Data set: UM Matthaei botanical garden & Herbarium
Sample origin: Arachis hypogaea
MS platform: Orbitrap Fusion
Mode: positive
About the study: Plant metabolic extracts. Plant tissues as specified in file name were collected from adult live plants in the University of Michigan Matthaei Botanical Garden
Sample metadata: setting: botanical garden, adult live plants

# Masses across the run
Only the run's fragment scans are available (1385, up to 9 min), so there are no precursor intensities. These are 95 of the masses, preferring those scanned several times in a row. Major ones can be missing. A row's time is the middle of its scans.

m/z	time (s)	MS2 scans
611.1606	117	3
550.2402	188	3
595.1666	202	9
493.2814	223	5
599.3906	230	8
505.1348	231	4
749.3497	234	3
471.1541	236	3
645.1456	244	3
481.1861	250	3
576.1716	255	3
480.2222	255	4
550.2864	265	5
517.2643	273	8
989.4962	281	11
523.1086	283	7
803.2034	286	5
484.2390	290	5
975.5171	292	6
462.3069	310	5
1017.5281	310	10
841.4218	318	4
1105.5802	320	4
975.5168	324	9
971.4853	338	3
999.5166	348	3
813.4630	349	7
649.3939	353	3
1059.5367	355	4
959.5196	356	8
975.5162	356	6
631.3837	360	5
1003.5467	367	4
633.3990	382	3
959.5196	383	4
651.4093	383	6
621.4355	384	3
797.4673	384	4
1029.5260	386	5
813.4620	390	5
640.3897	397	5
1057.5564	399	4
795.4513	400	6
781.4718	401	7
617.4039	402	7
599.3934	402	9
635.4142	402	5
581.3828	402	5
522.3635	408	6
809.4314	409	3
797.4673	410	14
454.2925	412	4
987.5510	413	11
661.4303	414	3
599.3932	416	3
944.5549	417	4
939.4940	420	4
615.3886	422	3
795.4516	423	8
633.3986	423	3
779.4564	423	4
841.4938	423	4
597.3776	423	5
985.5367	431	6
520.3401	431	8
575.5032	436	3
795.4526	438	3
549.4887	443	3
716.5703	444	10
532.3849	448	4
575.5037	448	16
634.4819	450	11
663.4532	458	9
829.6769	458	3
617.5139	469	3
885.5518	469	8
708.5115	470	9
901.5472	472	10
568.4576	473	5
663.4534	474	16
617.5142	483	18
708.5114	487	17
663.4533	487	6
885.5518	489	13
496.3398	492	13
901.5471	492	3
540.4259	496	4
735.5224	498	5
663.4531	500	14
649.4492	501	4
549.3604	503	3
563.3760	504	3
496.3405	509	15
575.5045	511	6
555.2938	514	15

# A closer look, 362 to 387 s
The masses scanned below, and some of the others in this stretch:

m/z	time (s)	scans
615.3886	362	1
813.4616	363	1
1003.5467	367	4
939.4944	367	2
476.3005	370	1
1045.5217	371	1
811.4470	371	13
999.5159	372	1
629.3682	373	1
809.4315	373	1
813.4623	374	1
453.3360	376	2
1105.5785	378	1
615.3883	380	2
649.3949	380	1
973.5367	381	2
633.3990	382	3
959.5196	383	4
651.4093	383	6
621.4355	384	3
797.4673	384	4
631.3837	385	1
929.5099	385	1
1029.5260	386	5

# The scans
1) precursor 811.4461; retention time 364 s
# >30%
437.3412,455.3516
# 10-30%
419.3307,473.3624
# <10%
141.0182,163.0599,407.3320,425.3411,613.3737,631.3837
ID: Fragments: 455.3516 C30H47O3+, 437.3412 C30H45O2+. [M+H]+ of C42H66O15; a weak lead is CC1(C)CC(O)C2(C=O)CCC3(C)C(=CCC4C5(C)CCC(OC6OC(C(=O)O)C(O)C(O)C6OC6OC(CO)C(O)C(O)C6O)C(C)(CO)C5CCC43C)C2C1 or something close to it.

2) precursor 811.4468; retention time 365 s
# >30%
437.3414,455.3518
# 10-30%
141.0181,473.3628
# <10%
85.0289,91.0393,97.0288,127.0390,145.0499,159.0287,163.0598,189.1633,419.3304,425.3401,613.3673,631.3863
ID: Fragment formulas: 473.3628 C30H49O4+, 455.3518 C30H47O3+, 437.3414 C30H45O2+, 419.3304 C30H43O+, 163.0598 C6H11O5+, 141.0181 C6H5O4+. C42H67O15+; most likely C42H66O15 as [M+H]+. No structure assigned.
Chance of each structure for C42H66O15 [M+H]+:
Azukisaponin III, CC1(C(=O)O)CCC2(C)CCC3(C)C(=CCC4C5(C)CCC(OC6OC(C(=O)O)C(O)C(O)C6OC6OC(CO)C(O)C(O)C6O)C(C)(CO)C5CCC43C)C2C1: 0.12
something else: 0.88

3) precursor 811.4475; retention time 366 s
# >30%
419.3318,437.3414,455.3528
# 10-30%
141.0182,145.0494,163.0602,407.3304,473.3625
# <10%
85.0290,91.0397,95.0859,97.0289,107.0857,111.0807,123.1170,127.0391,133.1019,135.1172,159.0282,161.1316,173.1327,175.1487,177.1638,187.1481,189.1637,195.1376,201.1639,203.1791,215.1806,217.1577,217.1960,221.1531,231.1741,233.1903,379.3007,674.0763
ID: Assigned ions: 455.3528 C30H47O3+, 437.3414 C30H45O2+, 419.3318 C30H43O+, 141.0182 C6H5O4+. C42H67O15+; most likely C42H66O15 as [M+H]+. No structure assigned.
Chance of each structure for C42H66O15 [M+H]+:
Azukisaponin III, CC1(C(=O)O)CCC2(C)CCC3(C)C(=CCC4C5(C)CCC(OC6OC(C(=O)O)C(O)C(O)C6OC6OC(CO)C(O)C(O)C6O)C(C)(CO)C5CCC43C)C2C1: 0.12
something else: 0.88

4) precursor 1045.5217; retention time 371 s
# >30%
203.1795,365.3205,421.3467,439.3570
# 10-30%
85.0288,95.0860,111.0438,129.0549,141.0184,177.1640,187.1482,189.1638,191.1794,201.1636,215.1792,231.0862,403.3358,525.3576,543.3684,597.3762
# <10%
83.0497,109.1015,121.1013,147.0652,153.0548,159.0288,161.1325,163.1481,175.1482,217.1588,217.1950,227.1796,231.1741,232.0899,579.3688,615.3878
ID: Peaks explained: 439.3570 C30H47O2+, 421.3467 C30H45O+, 365.3205 C27H41+. C51H81O22+; most likely C51H80O22 as [M+H]+. No structure assigned.

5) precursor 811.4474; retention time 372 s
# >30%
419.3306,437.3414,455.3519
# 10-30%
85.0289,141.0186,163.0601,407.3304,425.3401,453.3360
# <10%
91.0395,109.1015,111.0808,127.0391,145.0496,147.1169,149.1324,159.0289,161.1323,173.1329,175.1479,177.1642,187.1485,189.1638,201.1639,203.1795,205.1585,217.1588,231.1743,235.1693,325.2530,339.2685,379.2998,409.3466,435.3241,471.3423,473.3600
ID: Fragment formulas: 455.3519 C30H47O3+, 437.3414 C30H45O2+, 419.3306 C30H43O+, 141.0186 C6H5O4+. C42H67O15+; most likely C42H66O15 as [M+H]+. No structure assigned.
Chance of each structure for C42H66O15 [M+H]+:
Azukisaponin III, CC1(C(=O)O)CCC2(C)CCC3(C)C(=CCC4C5(C)CCC(OC6OC(C(=O)O)C(O)C(O)C6OC6OC(CO)C(O)C(O)C6O)C(C)(CO)C5CCC43C)C2C1: 0.12
something else: 0.88

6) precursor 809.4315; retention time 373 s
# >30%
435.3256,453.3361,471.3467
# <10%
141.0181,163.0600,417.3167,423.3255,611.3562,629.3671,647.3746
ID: Fragments: 611.3562 C36H51O8+, 471.3467 C30H47O4+, 453.3361 C30H45O3+, 435.3256 C30H43O2+. Ion formula C42H65O15+; adduct and structure open.
Chance of each structure for C42H64O15 [M+H]+:
CC12CC(OC1=O)C1(C)CCC3(C)C(=CCC4C5(C)CCC(OC6OC(C(=O)O)C(O)C(O)C6OC6OC(CO)C(O)C(O)C6O)C(C)(CO)C5CCC43C)C1C2: 0.26
CC1(C(=O)O)CCC2(C)CCC3(C)C(=C2C1)C=CC1C2(C)CCC(OC4OC(C(=O)O)C(O)C(O)C4OC4OC(CO)C(O)C(O)C4O)C(C)(CO)C2CCC13C (in silico): 0.07
something else: 0.67

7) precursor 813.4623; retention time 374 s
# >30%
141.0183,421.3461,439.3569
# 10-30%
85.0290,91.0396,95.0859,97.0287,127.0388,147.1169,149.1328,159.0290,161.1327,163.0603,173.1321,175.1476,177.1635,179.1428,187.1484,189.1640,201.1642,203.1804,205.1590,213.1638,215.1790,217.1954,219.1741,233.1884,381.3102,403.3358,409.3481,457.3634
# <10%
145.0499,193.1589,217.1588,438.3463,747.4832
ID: Fragment formulas: 439.3569 C30H47O2+, 421.3461 C30H45O+, 409.3481 C29H45O+, 205.1590 C14H21O+, 163.0603 C6H11O5+, 141.0183 C6H5O4+. [M+H]+ of C42H68O15; a weak lead is Kudzusaponin SA1, CC1(C)CC2C3=CCC4C5(C)CCC(OC6OC(C(=O)O)C(O)C(O)C6OC6OC(CO)C(O)C(O)C6O)C(C)(CO)C5CCC4(C)C3(C)CCC2(C)C(O)C1O or something close to it.
Chance of each structure for C42H68O15 [M+H]+:
Kudzusaponin SA1, CC1(C)CC2C3=CCC4C5(C)CCC(OC6OC(C(=O)O)C(O)C(O)C6OC6OC(CO)C(O)C(O)C6O)C(C)(CO)C5CCC4(C)C3(C)CCC2(C)C(O)C1O: 0.16
something else: 0.84

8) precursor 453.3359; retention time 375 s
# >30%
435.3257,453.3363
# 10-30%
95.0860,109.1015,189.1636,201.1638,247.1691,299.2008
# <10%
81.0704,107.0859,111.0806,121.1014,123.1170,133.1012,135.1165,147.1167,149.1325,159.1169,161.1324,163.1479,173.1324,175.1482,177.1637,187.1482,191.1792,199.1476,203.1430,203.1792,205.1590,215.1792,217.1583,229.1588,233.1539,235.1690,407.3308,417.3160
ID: Assigned product ions: 435.3257 C30H43O2+, 247.1691 C16H23O2+, 201.1638 C15H21+, 147.1167 C11H15+, 109.1015 C8H13+, 95.0860 C7H11+. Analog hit: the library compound | CC(=CCCC(C)C1CCC2(C)C3=CCC4C(C)(C)C(=O)CCC4(C)C3CCC12C)C(=O)O | [M+H]+ | delta -2.0157 | -H2. 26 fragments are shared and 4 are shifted. That gives C30H44O3 ([M+H]+). Treat the relationship as a lead only.

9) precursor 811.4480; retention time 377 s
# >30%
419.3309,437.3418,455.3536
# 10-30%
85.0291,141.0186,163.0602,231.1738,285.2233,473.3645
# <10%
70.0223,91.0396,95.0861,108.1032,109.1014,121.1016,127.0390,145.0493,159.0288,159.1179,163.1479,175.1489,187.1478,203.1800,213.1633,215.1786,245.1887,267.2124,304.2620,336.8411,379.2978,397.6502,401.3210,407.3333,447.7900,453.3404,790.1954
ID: C42H67O15+; most likely C42H66O15 as [M+H]+. No structure assigned.

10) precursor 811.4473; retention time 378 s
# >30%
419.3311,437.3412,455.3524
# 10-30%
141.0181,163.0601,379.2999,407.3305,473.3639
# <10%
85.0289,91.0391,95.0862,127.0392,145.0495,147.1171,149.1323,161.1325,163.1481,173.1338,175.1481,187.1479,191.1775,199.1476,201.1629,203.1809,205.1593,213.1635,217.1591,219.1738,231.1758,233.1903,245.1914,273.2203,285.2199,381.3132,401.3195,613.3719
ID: Assigned product ions: 455.3524 C30H47O3+, 437.3412 C30H45O2+, 419.3311 C30H43O+. C42H67O15+; most likely C42H66O15 as [M+H]+. No structure assigned.

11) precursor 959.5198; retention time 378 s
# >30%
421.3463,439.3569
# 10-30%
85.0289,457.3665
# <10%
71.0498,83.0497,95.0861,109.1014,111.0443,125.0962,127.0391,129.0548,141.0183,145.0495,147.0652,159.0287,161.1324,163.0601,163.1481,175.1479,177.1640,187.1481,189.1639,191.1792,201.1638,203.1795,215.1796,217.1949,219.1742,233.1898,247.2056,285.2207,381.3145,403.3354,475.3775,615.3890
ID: Assigned product ions: 439.3569 C30H47O2+, 421.3463 C30H45O+, 85.0289 C4H5O2+. C48H79O19+; most likely C48H78O19 as [M+H]+. No structure assigned.
Chance of each structure for C48H78O19 [M+H]+:
CC1OC(OC2C(OC3C(OC4CCC5(C)C(CCC6(C)C5CC=C5C7CC(C)(CO)CC(O)C7(C)CCC56C)C4(C)CO)OC(C(=O)O)C(O)C3O)OC(CO)C(O)C2O)C(O)C(O)C1O: 0.20
soyasaponin A3, CC1OC(OC2C(OC3C(OC4CCC5(C)C(CCC6(C)C5CC=C5C7CC(C)(C)C(O)C(O)C7(C)CCC56C)C4(C)CO)OC(C(=O)O)C(O)C3O)OC(CO)C(O)C2O)C(O)C(O)C1O: 0.10
something else: 0.70

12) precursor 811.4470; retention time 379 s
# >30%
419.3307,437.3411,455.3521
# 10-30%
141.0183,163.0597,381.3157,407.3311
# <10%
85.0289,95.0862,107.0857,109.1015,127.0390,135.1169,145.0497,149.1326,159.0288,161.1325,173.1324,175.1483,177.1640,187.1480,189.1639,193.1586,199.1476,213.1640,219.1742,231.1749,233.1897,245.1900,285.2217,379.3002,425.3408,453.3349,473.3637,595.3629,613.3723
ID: Assigned ions: 455.3521 C30H47O3+, 437.3411 C30H45O2+. C42H67O15+; most likely C42H66O15 as [M+H]+. No structure assigned.
Chance of each structure for C42H66O15 [M+H]+:
Azukisaponin III, CC1(C(=O)O)CCC2(C)CCC3(C)C(=CCC4C5(C)CCC(OC6OC(C(=O)O)C(O)C(O)C6OC6OC(CO)C(O)C(O)C6O)C(C)(CO)C5CCC43C)C2C1: 0.12
something else: 0.88

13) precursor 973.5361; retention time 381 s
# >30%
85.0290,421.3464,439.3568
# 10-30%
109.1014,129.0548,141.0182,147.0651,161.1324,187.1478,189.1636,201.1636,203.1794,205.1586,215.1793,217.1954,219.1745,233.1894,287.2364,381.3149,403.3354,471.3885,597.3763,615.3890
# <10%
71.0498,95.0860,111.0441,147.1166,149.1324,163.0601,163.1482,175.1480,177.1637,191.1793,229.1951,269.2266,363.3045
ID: Fragments: 439.3568 C30H47O2+, 421.3464 C30H45O+, 129.0548 C6H9O3+, 85.0290 C4H5O2+. C49H81O19+; most likely C49H80O19 as [M+H]+. No structure assigned.

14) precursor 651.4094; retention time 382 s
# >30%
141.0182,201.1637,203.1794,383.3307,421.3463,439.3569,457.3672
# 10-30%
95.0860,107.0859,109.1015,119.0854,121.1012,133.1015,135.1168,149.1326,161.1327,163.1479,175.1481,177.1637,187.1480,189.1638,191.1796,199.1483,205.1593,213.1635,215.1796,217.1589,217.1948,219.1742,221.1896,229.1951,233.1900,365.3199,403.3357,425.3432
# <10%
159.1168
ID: Fragment formulas: 457.3672 C30H49O3+, 439.3569 C30H47O2+, 421.3463 C30H45O+, 383.3307 C27H43O+, 203.1794 C15H23+, 141.0182 C6H5O4+. [M+H]+ of C36H58O10; a weak lead is soyasapogenol A 3-O-beta-glucuronide, CC1(C)CC2C3=CCC4C5(C)CCC(OC6OC(C(=O)O)C(O)C(O)C6O)C(C)(CO)C5CCC4(C)C3(C)CCC2(C)C(O)C1O or something close to it.
Chance of each structure for C36H58O10 [M+H]+:
soyasapogenol A 3-O-beta-glucuronide, CC1(C)CC2C3=CCC4C5(C)CCC(OC6OC(C(=O)O)C(O)C(O)C6O)C(C)(CO)C5CCC4(C)C3(C)CCC2(C)C(O)C1O: 0.28
something else: 0.72

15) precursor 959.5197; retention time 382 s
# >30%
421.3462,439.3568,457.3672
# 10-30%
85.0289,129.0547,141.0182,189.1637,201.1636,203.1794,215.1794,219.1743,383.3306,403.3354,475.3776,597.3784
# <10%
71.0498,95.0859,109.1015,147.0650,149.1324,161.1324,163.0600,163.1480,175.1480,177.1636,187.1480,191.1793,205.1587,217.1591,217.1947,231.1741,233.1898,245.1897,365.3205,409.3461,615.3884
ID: Peaks explained: 457.3672 C30H49O3+, 439.3568 C30H47O2+, 421.3462 C30H45O+, 383.3306 C27H43O+. C48H79O19+; most likely C48H78O19 as [M+H]+. No structure assigned.
Chance of each structure for C48H78O19 [M+H]+:
CC1OC(OC2C(OC3C(OC4CCC5(C)C(CCC6(C)C5CC=C5C7CC(C)(CO)CC(O)C7(C)CCC56C)C4(C)CO)OC(C(=O)O)C(O)C3O)OC(CO)C(O)C2O)C(O)C(O)C1O: 0.20
soyasaponin A3, CC1OC(OC2C(OC3C(OC4CCC5(C)C(CCC6(C)C5CC=C5C7CC(C)(C)C(O)C(O)C7(C)CCC56C)C4(C)CO)OC(C(=O)O)C(O)C3O)OC(CO)C(O)C2O)C(O)C(O)C1O: 0.10
something else: 0.70

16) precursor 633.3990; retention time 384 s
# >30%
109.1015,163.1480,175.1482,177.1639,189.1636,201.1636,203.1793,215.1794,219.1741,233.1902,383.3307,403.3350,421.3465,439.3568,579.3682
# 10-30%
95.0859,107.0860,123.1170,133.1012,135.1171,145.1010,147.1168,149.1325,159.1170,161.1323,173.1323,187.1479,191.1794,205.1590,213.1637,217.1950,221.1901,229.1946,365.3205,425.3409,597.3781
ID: Assigned ions: 439.3568 C30H47O2+, 421.3465 C30H45O+, 383.3307 C27H43O+, 203.1793 C15H23+. [M+H]+ of C36H56O9; probably Calenduloside E, CC1(C)CCC2(C(=O)O)CCC3(C)C(=CCC4C5(C)CCC(OC6OC(C(=O)O)C(O)C(O)C6O)C(C)(C)C5CCC43C)C2C1 or a near isomer.

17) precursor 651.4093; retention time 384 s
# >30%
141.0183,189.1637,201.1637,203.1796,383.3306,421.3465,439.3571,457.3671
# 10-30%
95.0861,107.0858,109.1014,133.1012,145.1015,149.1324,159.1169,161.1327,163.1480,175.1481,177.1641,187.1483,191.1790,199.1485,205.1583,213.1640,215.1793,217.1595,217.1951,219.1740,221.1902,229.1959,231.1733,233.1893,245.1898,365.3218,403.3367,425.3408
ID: Assigned product ions: 439.3571 C30H47O2+, 421.3465 C30H45O+, 383.3306 C27H43O+. [M+H]+ of C36H58O10; a weak lead is soyasapogenol A 3-O-beta-glucuronide, CC1(C)CC2C3=CCC4C5(C)CCC(OC6OC(C(=O)O)C(O)C(O)C6O)C(C)(CO)C5CCC4(C)C3(C)CCC2(C)C(O)C1O or something close to it.
Chance of each structure for C36H58O10 [M+H]+:
soyasapogenol A 3-O-beta-glucuronide, CC1(C)CC2C3=CCC4C5(C)CCC(OC6OC(C(=O)O)C(O)C(O)C6O)C(C)(CO)C5CCC4(C)C3(C)CCC2(C)C(O)C1O: 0.28
something else: 0.72

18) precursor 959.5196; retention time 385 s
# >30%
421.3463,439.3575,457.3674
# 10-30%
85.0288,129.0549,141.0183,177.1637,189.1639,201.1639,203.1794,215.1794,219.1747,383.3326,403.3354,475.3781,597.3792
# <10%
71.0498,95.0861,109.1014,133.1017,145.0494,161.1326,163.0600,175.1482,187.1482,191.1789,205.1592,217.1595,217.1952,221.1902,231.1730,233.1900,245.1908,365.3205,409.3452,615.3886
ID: Peaks explained: 439.3575 C30H47O2+, 421.3463 C30H45O+. C48H79O19+; most likely C48H78O19 as [M+H]+. No structure assigned.
Chance of each structure for C48H78O19 [M+H]+:
CC1OC(OC2C(OC3C(OC4CCC5(C)C(CCC6(C)C5CC=C5C7CC(C)(CO)CC(O)C7(C)CCC56C)C4(C)CO)OC(C(=O)O)C(O)C3O)OC(CO)C(O)C2O)C(O)C(O)C1O: 0.11
soyasaponin A3, CC1OC(OC2C(OC3C(OC4CCC5(C)C(CCC6(C)C5CC=C5C7CC(C)(C)C(O)C(O)C7(C)CCC56C)C4(C)CO)OC(C(=O)O)C(O)C3O)OC(CO)C(O)C2O)C(O)C(O)C1O: 0.03
something else: 0.86

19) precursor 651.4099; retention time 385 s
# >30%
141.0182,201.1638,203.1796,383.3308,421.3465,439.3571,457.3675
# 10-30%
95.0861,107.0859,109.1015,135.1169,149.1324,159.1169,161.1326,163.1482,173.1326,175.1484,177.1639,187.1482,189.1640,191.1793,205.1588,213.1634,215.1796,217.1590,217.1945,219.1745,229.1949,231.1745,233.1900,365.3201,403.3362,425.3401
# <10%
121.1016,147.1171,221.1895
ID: Assigned product ions: 439.3571 C30H47O2+, 421.3465 C30H45O+. [M+H]+ of C36H58O10; a weak lead is soyasapogenol A 3-O-beta-glucuronide, CC1(C)CC2C3=CCC4C5(C)CCC(OC6OC(C(=O)O)C(O)C(O)C6O)C(C)(CO)C5CCC4(C)C3(C)CCC2(C)C(O)C1O or something close to it.
Chance of each structure for C36H58O10 [M+H]+:
soyasapogenol A 3-O-beta-glucuronide, CC1(C)CC2C3=CCC4C5(C)CCC(OC6OC(C(=O)O)C(O)C(O)C6O)C(C)(CO)C5CCC4(C)C3(C)CCC2(C)C(O)C1O: 0.28
something else: 0.72

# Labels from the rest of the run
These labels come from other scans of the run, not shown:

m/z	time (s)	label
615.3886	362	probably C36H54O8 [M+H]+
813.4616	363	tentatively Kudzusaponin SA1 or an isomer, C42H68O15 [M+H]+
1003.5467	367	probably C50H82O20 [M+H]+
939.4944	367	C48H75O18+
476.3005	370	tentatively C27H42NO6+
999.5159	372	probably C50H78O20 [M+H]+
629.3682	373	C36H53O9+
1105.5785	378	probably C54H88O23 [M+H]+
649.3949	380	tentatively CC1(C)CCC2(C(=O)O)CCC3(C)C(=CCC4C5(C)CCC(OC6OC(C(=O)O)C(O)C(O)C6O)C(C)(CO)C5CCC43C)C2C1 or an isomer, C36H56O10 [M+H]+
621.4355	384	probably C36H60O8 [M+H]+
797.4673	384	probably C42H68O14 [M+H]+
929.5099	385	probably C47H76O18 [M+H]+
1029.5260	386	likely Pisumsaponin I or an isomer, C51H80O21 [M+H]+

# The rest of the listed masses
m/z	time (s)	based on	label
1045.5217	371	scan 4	probably C51H80O22 [M+H]+
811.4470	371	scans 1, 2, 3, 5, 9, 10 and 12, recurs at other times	tentatively CC1(C)CC(O)C2(C=O)CCC3(C)C(=CCC4C5(C)CCC(OC6OC(C(=O)O)C(O)C(O)C6OC6OC(CO)C(O)C(O)C6O)C(C)(CO)C5CCC43C)C2C1 or an isomer, C42H66O15 [M+H]+ (perhaps background, or a peak's tail)
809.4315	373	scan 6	C42H65O15+
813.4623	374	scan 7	tentatively Kudzusaponin SA1 or an isomer, C42H68O15 [M+H]+
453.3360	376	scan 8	probably C30H44O3 [M+H]+
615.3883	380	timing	probably [M+H-H2O]+ of the molecule that gives 633.3990 (likely Calenduloside E or an isomer)
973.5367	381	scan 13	probably C49H80O19 [M+H]+
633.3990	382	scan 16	likely Calenduloside E or an isomer, C36H56O9 [M+H]+
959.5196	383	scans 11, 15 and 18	probably C48H78O19 [M+H]+
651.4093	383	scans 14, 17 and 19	tentatively soyasapogenol A 3-O-beta-glucuronide or an isomer, C36H58O10 [M+H]+
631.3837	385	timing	probably [M+H-H2O]+ of the molecule that gives 649.3949 (C36H56O10)

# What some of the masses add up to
- At 380 s, 2 masses probably come from one molecule, tentatively CC1(C)CCC2(C(=O)O)CCC3(C)C(=CCC4C5(C)CCC(OC6OC(C(=O)O)C(O)C(O)C6O)C(C)(CO)C5CCC43C)C2C1 or an isomer (C36H56O10): 649.3949 [M+H]+ and 631.3837 [M+H-H2O]+.
- At 382 s, 2 masses probably come from one molecule, likely Calenduloside E or an isomer (C36H56O9): 633.3990 [M+H]+ and 615.3883 [M+H-H2O]+.